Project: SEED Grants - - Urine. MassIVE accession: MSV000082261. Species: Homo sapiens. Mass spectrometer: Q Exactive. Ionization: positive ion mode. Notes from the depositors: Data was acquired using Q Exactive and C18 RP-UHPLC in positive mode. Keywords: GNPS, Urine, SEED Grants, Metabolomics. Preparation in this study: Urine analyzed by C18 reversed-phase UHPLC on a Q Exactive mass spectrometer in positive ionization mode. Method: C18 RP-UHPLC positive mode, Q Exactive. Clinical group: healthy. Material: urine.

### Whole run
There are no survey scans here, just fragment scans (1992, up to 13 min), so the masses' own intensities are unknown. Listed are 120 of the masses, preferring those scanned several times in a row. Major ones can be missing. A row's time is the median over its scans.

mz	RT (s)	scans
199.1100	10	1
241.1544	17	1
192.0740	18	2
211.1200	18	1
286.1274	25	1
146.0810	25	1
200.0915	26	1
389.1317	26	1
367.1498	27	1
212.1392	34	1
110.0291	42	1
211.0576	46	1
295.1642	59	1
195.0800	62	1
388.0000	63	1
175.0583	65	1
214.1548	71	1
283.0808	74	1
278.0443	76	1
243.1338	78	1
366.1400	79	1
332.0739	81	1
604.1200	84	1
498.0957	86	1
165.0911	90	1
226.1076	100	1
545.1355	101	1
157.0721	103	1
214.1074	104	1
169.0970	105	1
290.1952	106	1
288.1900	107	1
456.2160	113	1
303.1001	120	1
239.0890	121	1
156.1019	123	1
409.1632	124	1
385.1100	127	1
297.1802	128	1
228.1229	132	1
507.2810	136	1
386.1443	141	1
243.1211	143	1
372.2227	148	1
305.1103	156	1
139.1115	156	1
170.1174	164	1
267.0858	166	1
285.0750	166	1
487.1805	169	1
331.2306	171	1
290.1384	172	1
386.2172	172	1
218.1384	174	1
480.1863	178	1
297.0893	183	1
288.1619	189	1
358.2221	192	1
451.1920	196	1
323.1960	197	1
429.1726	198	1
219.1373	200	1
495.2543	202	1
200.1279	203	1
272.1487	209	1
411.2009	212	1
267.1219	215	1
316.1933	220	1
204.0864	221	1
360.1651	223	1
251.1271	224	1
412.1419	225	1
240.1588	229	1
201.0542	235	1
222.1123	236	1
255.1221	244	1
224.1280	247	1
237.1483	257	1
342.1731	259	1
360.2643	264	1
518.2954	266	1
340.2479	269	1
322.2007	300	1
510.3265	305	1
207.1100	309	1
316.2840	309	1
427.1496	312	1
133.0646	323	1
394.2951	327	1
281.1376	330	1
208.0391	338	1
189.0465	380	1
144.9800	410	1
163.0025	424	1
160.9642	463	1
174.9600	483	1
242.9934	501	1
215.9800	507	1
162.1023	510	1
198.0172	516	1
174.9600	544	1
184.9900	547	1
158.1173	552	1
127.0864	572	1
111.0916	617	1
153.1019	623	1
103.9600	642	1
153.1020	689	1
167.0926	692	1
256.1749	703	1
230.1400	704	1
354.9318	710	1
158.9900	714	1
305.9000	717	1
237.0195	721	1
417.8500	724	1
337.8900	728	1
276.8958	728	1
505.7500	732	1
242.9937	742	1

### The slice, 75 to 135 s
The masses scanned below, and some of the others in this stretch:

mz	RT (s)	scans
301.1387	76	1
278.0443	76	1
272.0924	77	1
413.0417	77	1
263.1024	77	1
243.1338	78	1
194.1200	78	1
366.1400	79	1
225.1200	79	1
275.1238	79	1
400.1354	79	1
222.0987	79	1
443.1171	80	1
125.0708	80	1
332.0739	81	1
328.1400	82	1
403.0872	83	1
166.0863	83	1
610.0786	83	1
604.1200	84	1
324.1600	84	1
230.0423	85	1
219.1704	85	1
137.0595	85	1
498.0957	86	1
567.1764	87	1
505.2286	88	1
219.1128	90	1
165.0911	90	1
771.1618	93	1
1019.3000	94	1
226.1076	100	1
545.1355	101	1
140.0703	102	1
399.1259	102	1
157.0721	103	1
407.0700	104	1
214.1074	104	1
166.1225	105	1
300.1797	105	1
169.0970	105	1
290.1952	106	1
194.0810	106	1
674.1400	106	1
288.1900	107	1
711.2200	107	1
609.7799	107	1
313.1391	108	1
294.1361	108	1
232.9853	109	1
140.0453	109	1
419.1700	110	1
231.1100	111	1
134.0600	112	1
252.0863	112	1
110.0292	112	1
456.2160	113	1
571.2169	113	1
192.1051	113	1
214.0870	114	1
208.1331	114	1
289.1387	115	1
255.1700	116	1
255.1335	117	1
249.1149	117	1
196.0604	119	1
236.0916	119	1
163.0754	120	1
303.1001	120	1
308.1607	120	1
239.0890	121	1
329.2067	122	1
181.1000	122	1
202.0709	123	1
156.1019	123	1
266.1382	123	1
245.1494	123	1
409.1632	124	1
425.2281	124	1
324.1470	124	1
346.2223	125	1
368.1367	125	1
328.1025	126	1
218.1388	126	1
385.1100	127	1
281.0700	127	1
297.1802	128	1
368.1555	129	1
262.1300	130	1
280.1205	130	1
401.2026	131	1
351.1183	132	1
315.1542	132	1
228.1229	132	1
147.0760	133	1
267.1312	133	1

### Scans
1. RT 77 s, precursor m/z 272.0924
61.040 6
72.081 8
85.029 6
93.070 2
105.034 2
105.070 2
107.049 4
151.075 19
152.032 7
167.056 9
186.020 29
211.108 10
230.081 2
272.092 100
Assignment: Likely formula C10H19NO4S ([M+Na]+, ion C10H19NNaO4S+). Class: Carboxylic acids and derivatives.
Peak assignments:
272.092 precursor
230.081 C8H17NNaO3S+ (loss of C2H2O)
186.020 C5H9NNaO3S+ (loss of C5H10O)
152.032 C5H7NNaO3+ (loss of C5H12OS)
151.075 C9H11O2+
107.049 C7H7O+
105.070 C8H9+
105.034 C7H5O+
93.070 C7H9+
85.029 C4H5O2+ (loss of C6H14NNaO2S)
72.081 C4H10N+
Candidates for C10H19NO4S [M+Na]+, with the chance of each:
N-acetylfelinine*, CC(=O)NC(CSC(C)(C)CCO)C(=O)O, p=38%
not listed, p=62%

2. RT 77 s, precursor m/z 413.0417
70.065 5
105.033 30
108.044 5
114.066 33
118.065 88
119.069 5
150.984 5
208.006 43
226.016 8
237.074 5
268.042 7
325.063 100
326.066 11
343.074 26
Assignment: Probably not a sample metabolite as such: iron adduct ion, FeC18H17N2O6+.

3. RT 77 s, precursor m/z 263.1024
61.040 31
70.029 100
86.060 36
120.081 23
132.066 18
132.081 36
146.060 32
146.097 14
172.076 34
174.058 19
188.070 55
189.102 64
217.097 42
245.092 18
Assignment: Likely formula C13H14N2O4 ([M+H]+, ion C13H15N2O4+). A better scan would help confirm this.
Peak assignments:
245.092 C13H13N2O3+ (loss of H2O)
217.097 C12H13N2O2+ (loss of CH2O2)
189.102 C11H13N2O+ (loss of C2H2O3)
188.070 C11H10NO2+ (loss of C2H5NO2)
172.076 C11H10NO+ (loss of C2H5NO3)
146.097 C10H12N+ (loss of C3H3NO4)
146.060 C9H8NO+ (loss of C4H7NO3)
132.081 C9H10N+ (loss of C4H5NO4)
132.066 C5H10NO3+ (loss of C8H5NO)
120.081 C8H10N+ (loss of C5H5NO4)
86.060 C4H8NO+ (loss of C9H7NO3)
70.029 C3H4NO+ (loss of C10H11NO3)
Candidates for C13H14N2O4 [M+H]+, with the chance of each:
O=C(O)CC1NC(=O)C(Cc2ccccc2)NC1=O, p=19%
2-(3-amino-2,5-dioxopyrrolidin-1-yl)-3-phenylpropanoic acid, NC1CC(=O)N(C(Cc2ccccc2)C(=O)O)C1=O, p=4%
6-amino-3-benzyl-1,4-oxazocane-2,5,8-trione, NC1CC(=O)OC(=O)C(Cc2ccccc2)NC1=O, p=3%
5-benzyl-1-methyl-3,6-dioxopiperazine-2-carboxylic acid, CN1C(=O)C(Cc2ccccc2)NC(=O)C1C(=O)O, p=3%
not listed, p=71%

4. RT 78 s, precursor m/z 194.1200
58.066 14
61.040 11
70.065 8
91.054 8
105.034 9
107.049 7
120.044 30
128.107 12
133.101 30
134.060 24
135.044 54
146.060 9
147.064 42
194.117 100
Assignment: Likely formula C11H15NO2 ([M+H]+, ion C11H16NO2+).
Peak assignments:
194.117 precursor
146.060 C9H8NO+
135.044 C8H7O2+ (loss of C3H9N)
134.060 C8H8NO+ (loss of C3H8O)
133.101 C10H13+ (loss of CH3NO2)
128.107 C7H14NO+ (loss of C4H2O)
120.044 C7H6NO+ (loss of C4H10O)
107.049 C7H7O+ (loss of C4H9NO)
105.034 C7H5O+ (loss of C4H11NO)
91.054 C7H7+ (loss of C4H9NO2)
70.065 C4H8N+ (loss of C7H8O2)
58.066 C3H8N+ (loss of C8H8O2)

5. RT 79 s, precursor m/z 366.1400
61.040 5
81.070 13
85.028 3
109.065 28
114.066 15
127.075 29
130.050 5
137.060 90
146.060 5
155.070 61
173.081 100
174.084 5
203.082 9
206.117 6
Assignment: Likely formula C14H20O10 ([M+NH4]+, ion C14H24NO10+).
Peak assignments:
206.117 C12H16NO2+
173.081 C8H13O4+ (loss of C6H11NO6)
155.070 C8H11O3+
137.060 C8H9O2+
127.075 C7H11O2+
109.065 C7H9O+
81.070 C6H9+

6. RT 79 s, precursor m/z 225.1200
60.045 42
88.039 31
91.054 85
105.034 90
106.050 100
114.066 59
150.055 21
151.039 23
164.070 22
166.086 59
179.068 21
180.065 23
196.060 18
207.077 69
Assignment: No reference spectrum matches. No formula scored well. Fragments with one fitting formula: 106.050 C3H8NO3+, 88.039 C3H6NO2+, 60.045 C2H6NO+.

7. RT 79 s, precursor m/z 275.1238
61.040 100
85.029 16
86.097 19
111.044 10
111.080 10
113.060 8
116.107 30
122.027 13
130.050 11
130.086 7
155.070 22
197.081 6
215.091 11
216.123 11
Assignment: Ion formula probably C11H19N2O6+.
Peak assignments:
216.123 C10H18NO4+ (loss of CHNO2)
215.091 C10H15O5+ (loss of CH4N2O)
197.081 C10H13O4+ (loss of CH6N2O2)
155.070 C8H11O3+ (loss of C3H8N2O3)
130.086 C6H12NO2+ (loss of C5H7NO4)
130.050 C5H8NO3+ (loss of C6H11NO3)
116.107 C6H14NO+ (loss of C5H5NO5)
113.060 C6H9O2+ (loss of C5H10N2O4)
111.080 C7H11O+ (loss of C4H8N2O5)
111.044 C6H7O2+ (loss of C5H12N2O4)
86.097 C5H12N+ (loss of C6H7NO6)
85.029 C4H5O2+ (loss of C7H14N2O4)

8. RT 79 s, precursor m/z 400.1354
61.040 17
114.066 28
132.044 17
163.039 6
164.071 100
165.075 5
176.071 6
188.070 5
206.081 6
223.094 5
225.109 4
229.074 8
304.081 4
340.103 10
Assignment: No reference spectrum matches. Candidate ion formulas, none certain: C17H18N7O5+ 0.14; C16H22N3O9+ 0.12. Fragments with one fitting formula: 114.066 C4H8N3O+.

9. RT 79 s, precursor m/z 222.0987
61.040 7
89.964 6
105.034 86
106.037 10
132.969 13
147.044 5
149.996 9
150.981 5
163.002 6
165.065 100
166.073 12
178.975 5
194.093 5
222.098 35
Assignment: [M+H]+ of C9H11N5O2; best candidate, uncertain: Isosepiapterin, CCC(=O)C1=Nc2c([nH]c(N)nc2=O)NC1. A better scan would help confirm this.
Peak assignments:
222.098 precursor
166.073 C6H8N5O+ (loss of C3H4O)
165.065 C6H7N5O+•
Candidates, with the chance of each:
Isosepiapterin, CCC(=O)C1=Nc2c([nH]c(N)nc2=O)NC1 as [M+H]+, p=60%
Dihydrobiopterin, CC(O)C(O)C1=Nc2c([nH]c(N)nc2=O)NC1 as [M+H-H2O]+, p=7%
not listed, p=33%

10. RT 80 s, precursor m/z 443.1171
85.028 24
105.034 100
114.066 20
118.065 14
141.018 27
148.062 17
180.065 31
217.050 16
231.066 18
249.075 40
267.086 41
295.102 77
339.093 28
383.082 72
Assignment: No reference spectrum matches. No formula scored well. Losses from the precursor: C6H8O6 to 267.086. Fragments with one fitting formula: 148.062 C6H6N5+, 141.018 C6H5O4+, 118.065 C8H8N+, 114.066 C4H8N3O+, 85.028 C4H5O2+.

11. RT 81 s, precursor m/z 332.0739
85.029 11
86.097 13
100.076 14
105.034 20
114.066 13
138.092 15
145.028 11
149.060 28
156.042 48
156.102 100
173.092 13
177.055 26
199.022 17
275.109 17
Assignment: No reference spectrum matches. No formula scored well. Losses from the precursor: C6H8O6 to 156.042. Fragments with one fitting formula: 173.092 C7H13N2O3+, 138.092 C8H12NO+, 114.066 C4H8N3O+, 100.076 C5H10NO+, 86.097 C5H12N+, 85.029 C4H5O2+.

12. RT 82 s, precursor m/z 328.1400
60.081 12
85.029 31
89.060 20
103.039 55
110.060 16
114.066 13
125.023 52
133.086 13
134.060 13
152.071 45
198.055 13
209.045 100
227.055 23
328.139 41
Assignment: Ion formula probably C15H22NO7+.
Peak assignments:
328.139 precursor
227.055 C10H11O6+ (loss of C5H11NO)
209.045 C10H9O5+ (loss of C5H13NO2)
198.055 C12H8NO2+
152.071 C8H10NO2+ (loss of C7H12O5)
134.060 C8H8NO+ (loss of C7H14O6)
133.086 C6H13O3+ (loss of C9H9NO4)
125.023 C6H5O3+
110.060 C6H8NO+
103.039 C4H7O3+
89.060 C4H9O2+
85.029 C4H5O2+
60.081 C3H10N+

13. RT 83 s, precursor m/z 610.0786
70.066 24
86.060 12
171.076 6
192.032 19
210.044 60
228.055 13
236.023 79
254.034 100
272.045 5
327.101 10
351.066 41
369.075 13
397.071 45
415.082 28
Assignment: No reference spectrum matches. No formula scored well. Fragments with one fitting formula: 171.076 C7H11N2O3+, 86.060 C4H8NO+, 70.066 C4H8N+. Possible markers: 70.066 (proline immonium).

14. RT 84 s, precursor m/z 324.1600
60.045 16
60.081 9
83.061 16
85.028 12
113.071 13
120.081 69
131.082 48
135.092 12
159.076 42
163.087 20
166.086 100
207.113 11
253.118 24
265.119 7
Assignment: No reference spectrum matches. No formula scored well. Fragments with one fitting formula: 159.076 C6H11N2O3+, 135.092 C8H11N2+, 131.082 C5H11N2O2+, 120.081 C8H10N+, 113.071 C5H9N2O+, 85.028 C4H5O2+, 83.061 C4H7N2+, 60.081 C3H10N+, 60.045 C2H6NO+. Possible markers: 120.081 (phenylalanine immonium).

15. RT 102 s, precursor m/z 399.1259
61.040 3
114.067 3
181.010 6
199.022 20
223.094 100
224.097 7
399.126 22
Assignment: Likely formula C16H24O10 ([M+Na]+, ion C16H24NaO10+).
Peak assignments:
399.126 precursor
223.094 C10H16NaO4+ (loss of C6H8O6)
199.022 C6H8NaO6+
181.010 C6H6NaO5+

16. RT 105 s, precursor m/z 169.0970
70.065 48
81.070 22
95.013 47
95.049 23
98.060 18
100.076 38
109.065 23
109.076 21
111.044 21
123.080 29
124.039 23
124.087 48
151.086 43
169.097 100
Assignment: Likely formula C8H12N2O2 ([M+H]+, ion C8H13N2O2+).
Peak assignments:
169.097 precursor
151.086 C8H11N2O+ (loss of H2O)
124.039 C6H6NO2+ (loss of C2H7N)
111.044 C6H7O2+ (loss of C2H6N2)
109.076 C6H9N2+ (loss of C2H4O2)
109.065 C7H9O+ (loss of CH4N2O)
100.076 C5H10NO+ (loss of C3H3NO)
98.060 C5H8NO+ (loss of C3H5NO)
95.049 C6H7O+ (loss of C2H6N2O)
95.013 C5H3O2+ (loss of C3H10N2)
81.070 C6H9+ (loss of C2H4N2O2)
70.065 C4H8N+ (loss of C4H5NO2)
Candidates for C8H12N2O2 [M+H]+, with the chance of each:
N-(3-aminopropyl)furan-2-carboxamide, NCCCNC(=O)c1ccco1, p=15%
not listed, p=85%

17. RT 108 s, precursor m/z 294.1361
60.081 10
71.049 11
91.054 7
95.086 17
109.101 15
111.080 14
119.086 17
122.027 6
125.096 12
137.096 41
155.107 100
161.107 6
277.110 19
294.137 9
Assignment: Ion formula C12H24NO5S+; adduct and structure open.
Peak assignments:
294.137 precursor
277.110 C12H21O5S+ (loss of NH3)
155.107 C9H15O2+ (loss of C3H9NO3S)
137.096 C9H13O+
125.096 C8H13O+ (loss of C4H11NO4S)
122.027 C3H8NO2S+ (loss of C9H16O3)
119.086 C9H11+
111.080 C7H11O+ (loss of C5H13NO4S)
109.101 C8H13+ (loss of C4H11NO5S)
95.086 C7H11+ (loss of C5H13NO5S)
91.054 C7H7+
71.049 C4H7O+
60.081 C3H10N+

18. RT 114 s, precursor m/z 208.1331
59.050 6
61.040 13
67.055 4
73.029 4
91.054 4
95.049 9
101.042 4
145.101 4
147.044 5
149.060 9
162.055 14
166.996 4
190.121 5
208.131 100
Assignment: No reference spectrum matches. No formula scored well. Losses from the precursor: C3H9N to 149.060. Fragments with one fitting formula: 145.101 C11H13+, 95.049 C6H7O+, 91.054 C7H7+, 73.029 C3H5O2+, 67.055 C5H7+, 59.050 C3H7O+. Possible markers: 91.054 (benzyl or tropylium).

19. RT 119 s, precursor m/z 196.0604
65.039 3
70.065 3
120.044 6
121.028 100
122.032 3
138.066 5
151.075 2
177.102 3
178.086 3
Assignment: Ion formula C9H10NO4+; adduct and structure open.
Peak assignments:
121.028 C7H5O2+ (loss of C2H5NO2)
120.044 C7H6NO+ (loss of C2H4O3)

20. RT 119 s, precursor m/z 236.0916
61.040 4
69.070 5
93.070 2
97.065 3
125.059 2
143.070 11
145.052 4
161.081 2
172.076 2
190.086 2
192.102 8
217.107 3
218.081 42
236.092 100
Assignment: Likely formula C12H13NO4 ([M+H]+, ion C12H14NO4+).
Peak assignments:
236.092 precursor
218.081 C12H12NO3+ (loss of H2O)
192.102 C11H14NO2+ (loss of CO2)
190.086 C11H12NO2+ (loss of CH2O2)
172.076 C11H10NO+ (loss of CH2O2 + H2O)
143.070 C7H11O3+ (loss of C5H3NO)
125.059 C7H9O2+ (loss of C5H5NO2)
97.065 C6H9O+ (loss of C6H5NO3)
93.070 C7H9+ (loss of C5H5NO4)
69.070 C5H9+ (loss of C7H5NO4)

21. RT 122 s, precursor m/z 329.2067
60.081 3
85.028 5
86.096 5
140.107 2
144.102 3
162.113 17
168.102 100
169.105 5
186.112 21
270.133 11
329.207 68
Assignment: Likely formula C16H28N2O5 ([M+H]+, ion C16H29N2O5+).
Peak assignments:
329.207 precursor
270.133 C13H20NO5+ (loss of C3H9N)
186.112 C9H16NO3+ (loss of C7H13NO2)
168.102 C9H14NO2+ (loss of C7H15NO3)
162.113 C7H16NO3+ (loss of C9H13NO2)
86.096 C5H12N+
85.028 C4H5O2+
Candidates for C16H28N2O5 [M+H]+, with the chance of each:
C[N+](C)(C)CC(CC(=O)[O-])OC(=O)CCC(=O)N1CCCCC1 (in silico), p=18%
not listed, p=82%

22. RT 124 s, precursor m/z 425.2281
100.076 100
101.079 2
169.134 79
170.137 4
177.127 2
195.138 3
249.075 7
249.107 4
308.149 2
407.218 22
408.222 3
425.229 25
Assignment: Ion C21H33N2O7+; neutral C21H32N2O7, RDBE 7; structure open.
Peak assignments:
425.229 precursor
407.218 C21H31N2O6+ (loss of H2O)
249.075 C13H13O5+ (loss of C8H20N2O2)
169.134 C9H17N2O+
100.076 C5H10NO+

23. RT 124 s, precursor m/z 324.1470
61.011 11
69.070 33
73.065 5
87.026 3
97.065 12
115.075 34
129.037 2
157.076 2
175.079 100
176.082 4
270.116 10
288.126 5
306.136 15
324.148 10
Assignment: Formula C13H25NO6S ([M+H]+), rings plus double bonds: 2. No structure assigned.
Peak assignments:
324.148 precursor
306.136 C13H24NO5S+ (loss of H2O)
288.126 C13H22NO4S+ (loss of 2 H2O)
270.116 C13H20NO3S+ (loss of 3 H2O)
175.079 C8H15O2S+ (loss of C5H11NO4)
115.075 C6H11O2+
97.065 C6H9O+
73.065 C4H9O+
69.070 C5H9+
61.011 C2H5S+

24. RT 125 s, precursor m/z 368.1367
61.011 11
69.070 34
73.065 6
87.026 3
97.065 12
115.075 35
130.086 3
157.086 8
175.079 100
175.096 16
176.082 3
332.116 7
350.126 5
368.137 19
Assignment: Level 4: C14H25NO8S | [M+H]+.
Peak assignments:
368.137 precursor
350.126 C14H24NO7S+ (loss of H2O)
332.116 C14H22NO6S+ (loss of 2 H2O)
175.096 C8H15O4+ (loss of C6H11NO4S)
175.079 C8H15O2S+ (loss of C6H11NO6)
157.086 C8H13O3+
115.075 C6H11O2+
97.065 C6H9O+
73.065 C4H9O+
69.070 C5H9+
61.011 C2H5S+

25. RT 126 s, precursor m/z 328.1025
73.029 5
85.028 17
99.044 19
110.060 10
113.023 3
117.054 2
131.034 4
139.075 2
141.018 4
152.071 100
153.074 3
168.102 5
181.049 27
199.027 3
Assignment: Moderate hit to Acetaminophen glucuronide, CC(=O)Nc1ccc(OC2OC(C(=O)O)C(O)C(O)C2O)cc1; C14H17NO8 as [M+H]+. The formula is firmer than the structure.
Peak assignments:
152.071 C8H10NO2+ (loss of C6H8O6)
141.018 C6H5O4+ (loss of C8H13NO4)
131.034 C5H7O4+ (loss of C9H11NO4)
113.023 C5H5O3+
110.060 C6H8NO+
85.028 C4H5O2+
73.029 C3H5O2+

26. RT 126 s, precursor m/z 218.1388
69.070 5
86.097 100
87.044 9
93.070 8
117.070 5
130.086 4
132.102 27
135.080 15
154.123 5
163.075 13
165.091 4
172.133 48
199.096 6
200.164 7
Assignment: Level 3: related to the [M+H]+ ion of C4:0 N-Acyl Leucine, CCCC(=O)NC(CC(C)C)C(=O)O, with +O (+15.9949 Da). That gives C10H19NO4 ([M+H]+). The scaffold is a hypothesis.
Peak assignments:
172.133 C9H18NO2+ (loss of CH2O2)
165.091 C10H13O2+ (loss of 2 H2O + NH3)
135.080 C9H11O+
132.102 C6H14NO2+ (loss of C4H6O2)
93.070 C7H9+
87.044 C4H7O2+ (loss of C6H13NO2)
86.097 C5H12N+ (loss of C5H8O4)
69.070 C5H9+ (loss of C5H11NO4)

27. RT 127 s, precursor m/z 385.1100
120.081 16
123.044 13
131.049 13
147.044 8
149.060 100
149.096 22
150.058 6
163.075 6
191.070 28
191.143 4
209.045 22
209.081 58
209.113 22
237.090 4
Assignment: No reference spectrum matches. Candidate ion formulas, none certain: C13H25N2O7S2+ 0.24. Fragments with one fitting formula: 149.096 C10H13O+, 123.044 C7H7O2+, 120.081 C8H10N+. Possible markers: 120.081 (phenylalanine immonium).

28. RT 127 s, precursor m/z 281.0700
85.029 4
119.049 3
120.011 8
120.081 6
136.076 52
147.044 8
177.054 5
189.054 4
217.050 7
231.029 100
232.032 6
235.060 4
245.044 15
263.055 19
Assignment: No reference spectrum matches. No formula scored well. Fragments with one fitting formula: 136.076 C8H10NO+, 120.081 C8H10N+. Possible markers: 136.076 (tyrosine immonium).

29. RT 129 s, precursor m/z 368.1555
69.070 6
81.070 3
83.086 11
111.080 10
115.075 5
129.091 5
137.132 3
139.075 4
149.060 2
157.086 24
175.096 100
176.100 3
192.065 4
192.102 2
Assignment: Likely formula C14H22O10 ([M+NH4]+, ion C14H26NO10+).
Peak assignments:
192.065 C10H10NO3+
175.096 C8H15O4+ (loss of C6H11NO6)
157.086 C8H13O3+
129.091 C7H13O2+
115.075 C6H11O2+
111.080 C7H11O+
83.086 C6H11+
69.070 C5H9+
Candidates for C14H22O10 [M+NH4]+, with the chance of each:
O=C(O)CCCCCCC(=O)OC1OC(C(=O)O)C(O)C(O)C1O (in silico), p=16%
not listed, p=84%

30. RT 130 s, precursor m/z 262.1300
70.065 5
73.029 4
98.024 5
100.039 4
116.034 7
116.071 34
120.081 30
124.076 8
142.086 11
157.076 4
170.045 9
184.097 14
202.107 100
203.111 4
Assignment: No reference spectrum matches. No formula scored well. Fragments with one fitting formula: 142.086 C7H12NO2+, 124.076 C7H10NO+, 120.081 C8H10N+, 116.071 C5H10NO2+, 116.034 C4H6NO3+, 98.024 C4H4NO2+. Possible markers: 120.081 (phenylalanine immonium).

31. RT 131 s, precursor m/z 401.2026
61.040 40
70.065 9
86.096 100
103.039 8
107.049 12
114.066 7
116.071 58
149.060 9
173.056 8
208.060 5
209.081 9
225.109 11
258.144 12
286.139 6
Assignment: Likely formula C17H28N4O7 ([M+H]+, ion C17H29N4O7+). Class: Carboxylic acids and derivatives.
Peak assignments:
286.139 C12H20N3O5+ (loss of C5H9NO2)
258.144 C11H20N3O4+ (loss of C6H9NO3)
209.081 C11H13O4+ (loss of C6H16N4O3)
208.060 C10H10NO4+ (loss of C7H19N3O3)
173.056 C6H9N2O4+
149.060 C9H9O2+
116.071 C5H10NO2+
114.066 C4H8N3O+
107.049 C7H7O+
103.039 C4H7O3+
86.096 C5H12N+
70.065 C4H8N+

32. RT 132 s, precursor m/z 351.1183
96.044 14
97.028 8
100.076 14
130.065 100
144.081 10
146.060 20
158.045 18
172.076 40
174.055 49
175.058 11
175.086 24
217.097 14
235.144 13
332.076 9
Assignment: Likely formula C16H18N2O7 ([M+H]+, ion C16H19N2O7+).
Peak assignments:
235.144 C13H19N2O2+ (loss of C3O5)
217.097 C12H13N2O2+ (loss of C4H6O5)
175.086 C10H11N2O+ (loss of C6H8O6)
174.055 C10H8NO2+ (loss of C6H11NO5)
172.076 C11H10NO+ (loss of C5H9NO6)
158.045 C6H8NO4+ (loss of C10H11NO3)
146.060 C9H8NO+
144.081 C10H10N+
130.065 C9H8N+
100.076 C5H10NO+
97.028 C5H5O2+
96.044 C5H6NO+

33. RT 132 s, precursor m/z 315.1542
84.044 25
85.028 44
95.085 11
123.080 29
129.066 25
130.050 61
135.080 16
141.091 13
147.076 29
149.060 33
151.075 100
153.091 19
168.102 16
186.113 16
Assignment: Likely formula C14H22N2O6 ([M+H]+, ion C14H23N2O6+).
Peak assignments:
186.113 C9H16NO3+ (loss of C5H7NO3)
168.102 C9H14NO2+ (loss of C5H9NO4)
153.091 C9H13O2+ (loss of C5H10N2O4)
151.075 C9H11O2+ (loss of C5H12N2O4)
149.060 C9H9O2+ (loss of C5H14N2O4)
147.076 C5H11N2O3+ (loss of C9H12O3)
141.091 C8H13O2+ (loss of C6H10N2O4)
135.080 C9H11O+ (loss of C5H12N2O5)
130.050 C5H8NO3+ (loss of C9H15NO3)
129.066 C5H9N2O2+ (loss of C9H14O4)
123.080 C8H11O+ (loss of C6H12N2O5)
95.085 C7H11+
85.028 C4H5O2+
84.044 C4H6NO+

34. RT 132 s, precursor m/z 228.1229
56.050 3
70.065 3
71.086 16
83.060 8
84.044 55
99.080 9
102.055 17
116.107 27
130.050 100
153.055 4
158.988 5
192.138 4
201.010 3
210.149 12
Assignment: Ion formula C11H18NO4+; adduct and structure open. Class: Carboxylic acids and derivatives.
Peak assignments:
130.050 C5H8NO3+ (loss of C6H10O)
116.107 C6H14NO+ (loss of C5H4O3)
102.055 C4H8NO2+ (loss of C7H10O2)
99.080 C6H11O+ (loss of C5H7NO3)
84.044 C4H6NO+ (loss of C7H12O3)
71.086 C5H11+ (loss of C6H7NO4)

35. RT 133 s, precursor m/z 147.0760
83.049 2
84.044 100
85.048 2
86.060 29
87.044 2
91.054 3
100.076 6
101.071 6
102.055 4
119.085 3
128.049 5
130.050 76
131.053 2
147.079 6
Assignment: Ion formula C5H11N2O3+; adduct and structure open. Class: Carboxylic acids and derivatives.
Peak assignments:
130.050 C5H8NO3+ (loss of NH3)
102.055 C4H8NO2+ (loss of CH3NO)
101.071 C4H9N2O+ (loss of CH2O2)
86.060 C4H8NO+ (loss of CH3NO2)
84.044 C4H6NO+ (loss of CH5NO2)

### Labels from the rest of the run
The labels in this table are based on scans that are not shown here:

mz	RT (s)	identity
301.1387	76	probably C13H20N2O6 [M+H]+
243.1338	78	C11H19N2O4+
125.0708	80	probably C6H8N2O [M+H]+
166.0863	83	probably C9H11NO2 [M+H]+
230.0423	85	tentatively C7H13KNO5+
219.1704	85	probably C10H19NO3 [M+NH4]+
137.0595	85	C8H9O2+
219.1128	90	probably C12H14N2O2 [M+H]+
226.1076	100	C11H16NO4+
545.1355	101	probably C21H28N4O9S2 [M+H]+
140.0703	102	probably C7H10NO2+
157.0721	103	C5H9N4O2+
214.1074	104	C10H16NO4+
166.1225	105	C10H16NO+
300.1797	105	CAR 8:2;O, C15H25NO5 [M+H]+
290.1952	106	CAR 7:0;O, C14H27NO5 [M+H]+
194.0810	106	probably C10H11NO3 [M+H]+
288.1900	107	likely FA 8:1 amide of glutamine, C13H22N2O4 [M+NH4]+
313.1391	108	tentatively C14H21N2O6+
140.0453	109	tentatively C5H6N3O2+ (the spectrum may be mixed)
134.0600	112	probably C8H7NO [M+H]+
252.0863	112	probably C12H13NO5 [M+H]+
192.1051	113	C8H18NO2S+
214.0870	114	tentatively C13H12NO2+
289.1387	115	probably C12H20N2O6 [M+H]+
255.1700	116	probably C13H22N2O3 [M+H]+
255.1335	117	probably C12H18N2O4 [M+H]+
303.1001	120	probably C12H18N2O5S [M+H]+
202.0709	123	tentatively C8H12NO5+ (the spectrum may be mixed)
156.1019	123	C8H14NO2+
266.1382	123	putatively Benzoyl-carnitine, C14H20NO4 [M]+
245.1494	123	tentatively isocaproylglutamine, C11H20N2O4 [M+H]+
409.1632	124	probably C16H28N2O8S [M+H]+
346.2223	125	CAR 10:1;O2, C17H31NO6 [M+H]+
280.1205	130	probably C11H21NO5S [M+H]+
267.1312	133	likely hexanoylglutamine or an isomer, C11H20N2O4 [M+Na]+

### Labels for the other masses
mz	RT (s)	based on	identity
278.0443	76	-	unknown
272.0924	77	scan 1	probably C10H19NO4S [M+Na]+
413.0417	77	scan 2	probably an iron adduct ion
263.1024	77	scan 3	probably C13H14N2O4 [M+H]+
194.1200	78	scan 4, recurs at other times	probably C11H15NO2 [M+H]+ (perhaps background, or a peak's tail)
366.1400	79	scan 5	probably C14H20O10 [M+NH4]+
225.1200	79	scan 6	unknown
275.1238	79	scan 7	tentatively C11H19N2O6+
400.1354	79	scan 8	unknown
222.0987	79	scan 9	tentatively Isosepiapterin, C9H11N5O2 [M+H]+
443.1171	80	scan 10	unknown
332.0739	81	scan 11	unknown
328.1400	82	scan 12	tentatively C15H22NO7+
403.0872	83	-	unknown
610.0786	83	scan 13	unknown
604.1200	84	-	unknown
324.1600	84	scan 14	unknown
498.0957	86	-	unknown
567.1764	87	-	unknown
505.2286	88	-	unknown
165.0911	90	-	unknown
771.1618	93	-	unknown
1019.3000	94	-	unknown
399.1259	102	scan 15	probably C16H24O10 [M+Na]+
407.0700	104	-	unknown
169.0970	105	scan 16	probably C8H12N2O2 [M+H]+
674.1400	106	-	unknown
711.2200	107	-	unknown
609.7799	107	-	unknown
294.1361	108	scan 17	C12H24NO5S+
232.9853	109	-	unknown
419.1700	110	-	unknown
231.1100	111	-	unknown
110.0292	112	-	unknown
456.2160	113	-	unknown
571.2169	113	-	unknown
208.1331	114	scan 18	unknown
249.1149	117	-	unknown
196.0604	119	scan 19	C9H10NO4+
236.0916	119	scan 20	probably C12H13NO4 [M+H]+
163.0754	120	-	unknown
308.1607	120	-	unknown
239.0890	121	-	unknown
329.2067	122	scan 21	probably C16H28N2O5 [M+H]+
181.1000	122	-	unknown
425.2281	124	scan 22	C21H33N2O7+
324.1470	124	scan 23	probably C13H25NO6S [M+H]+
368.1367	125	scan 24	probably C14H25NO8S [M+H]+
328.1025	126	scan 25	tentatively Acetaminophen glucuronide or an isomer, C14H17NO8 [M+H]+
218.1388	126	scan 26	probably C10H19NO4 [M+H]+
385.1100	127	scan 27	unknown
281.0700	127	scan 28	unknown
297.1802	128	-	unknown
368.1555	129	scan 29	probably C14H22O10 [M+NH4]+
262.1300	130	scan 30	unknown
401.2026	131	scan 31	probably C17H28N4O7 [M+H]+
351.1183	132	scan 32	probably C16H18N2O7 [M+H]+
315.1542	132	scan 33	probably C14H22N2O6 [M+H]+
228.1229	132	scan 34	C11H18NO4+
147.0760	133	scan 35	C5H11N2O3+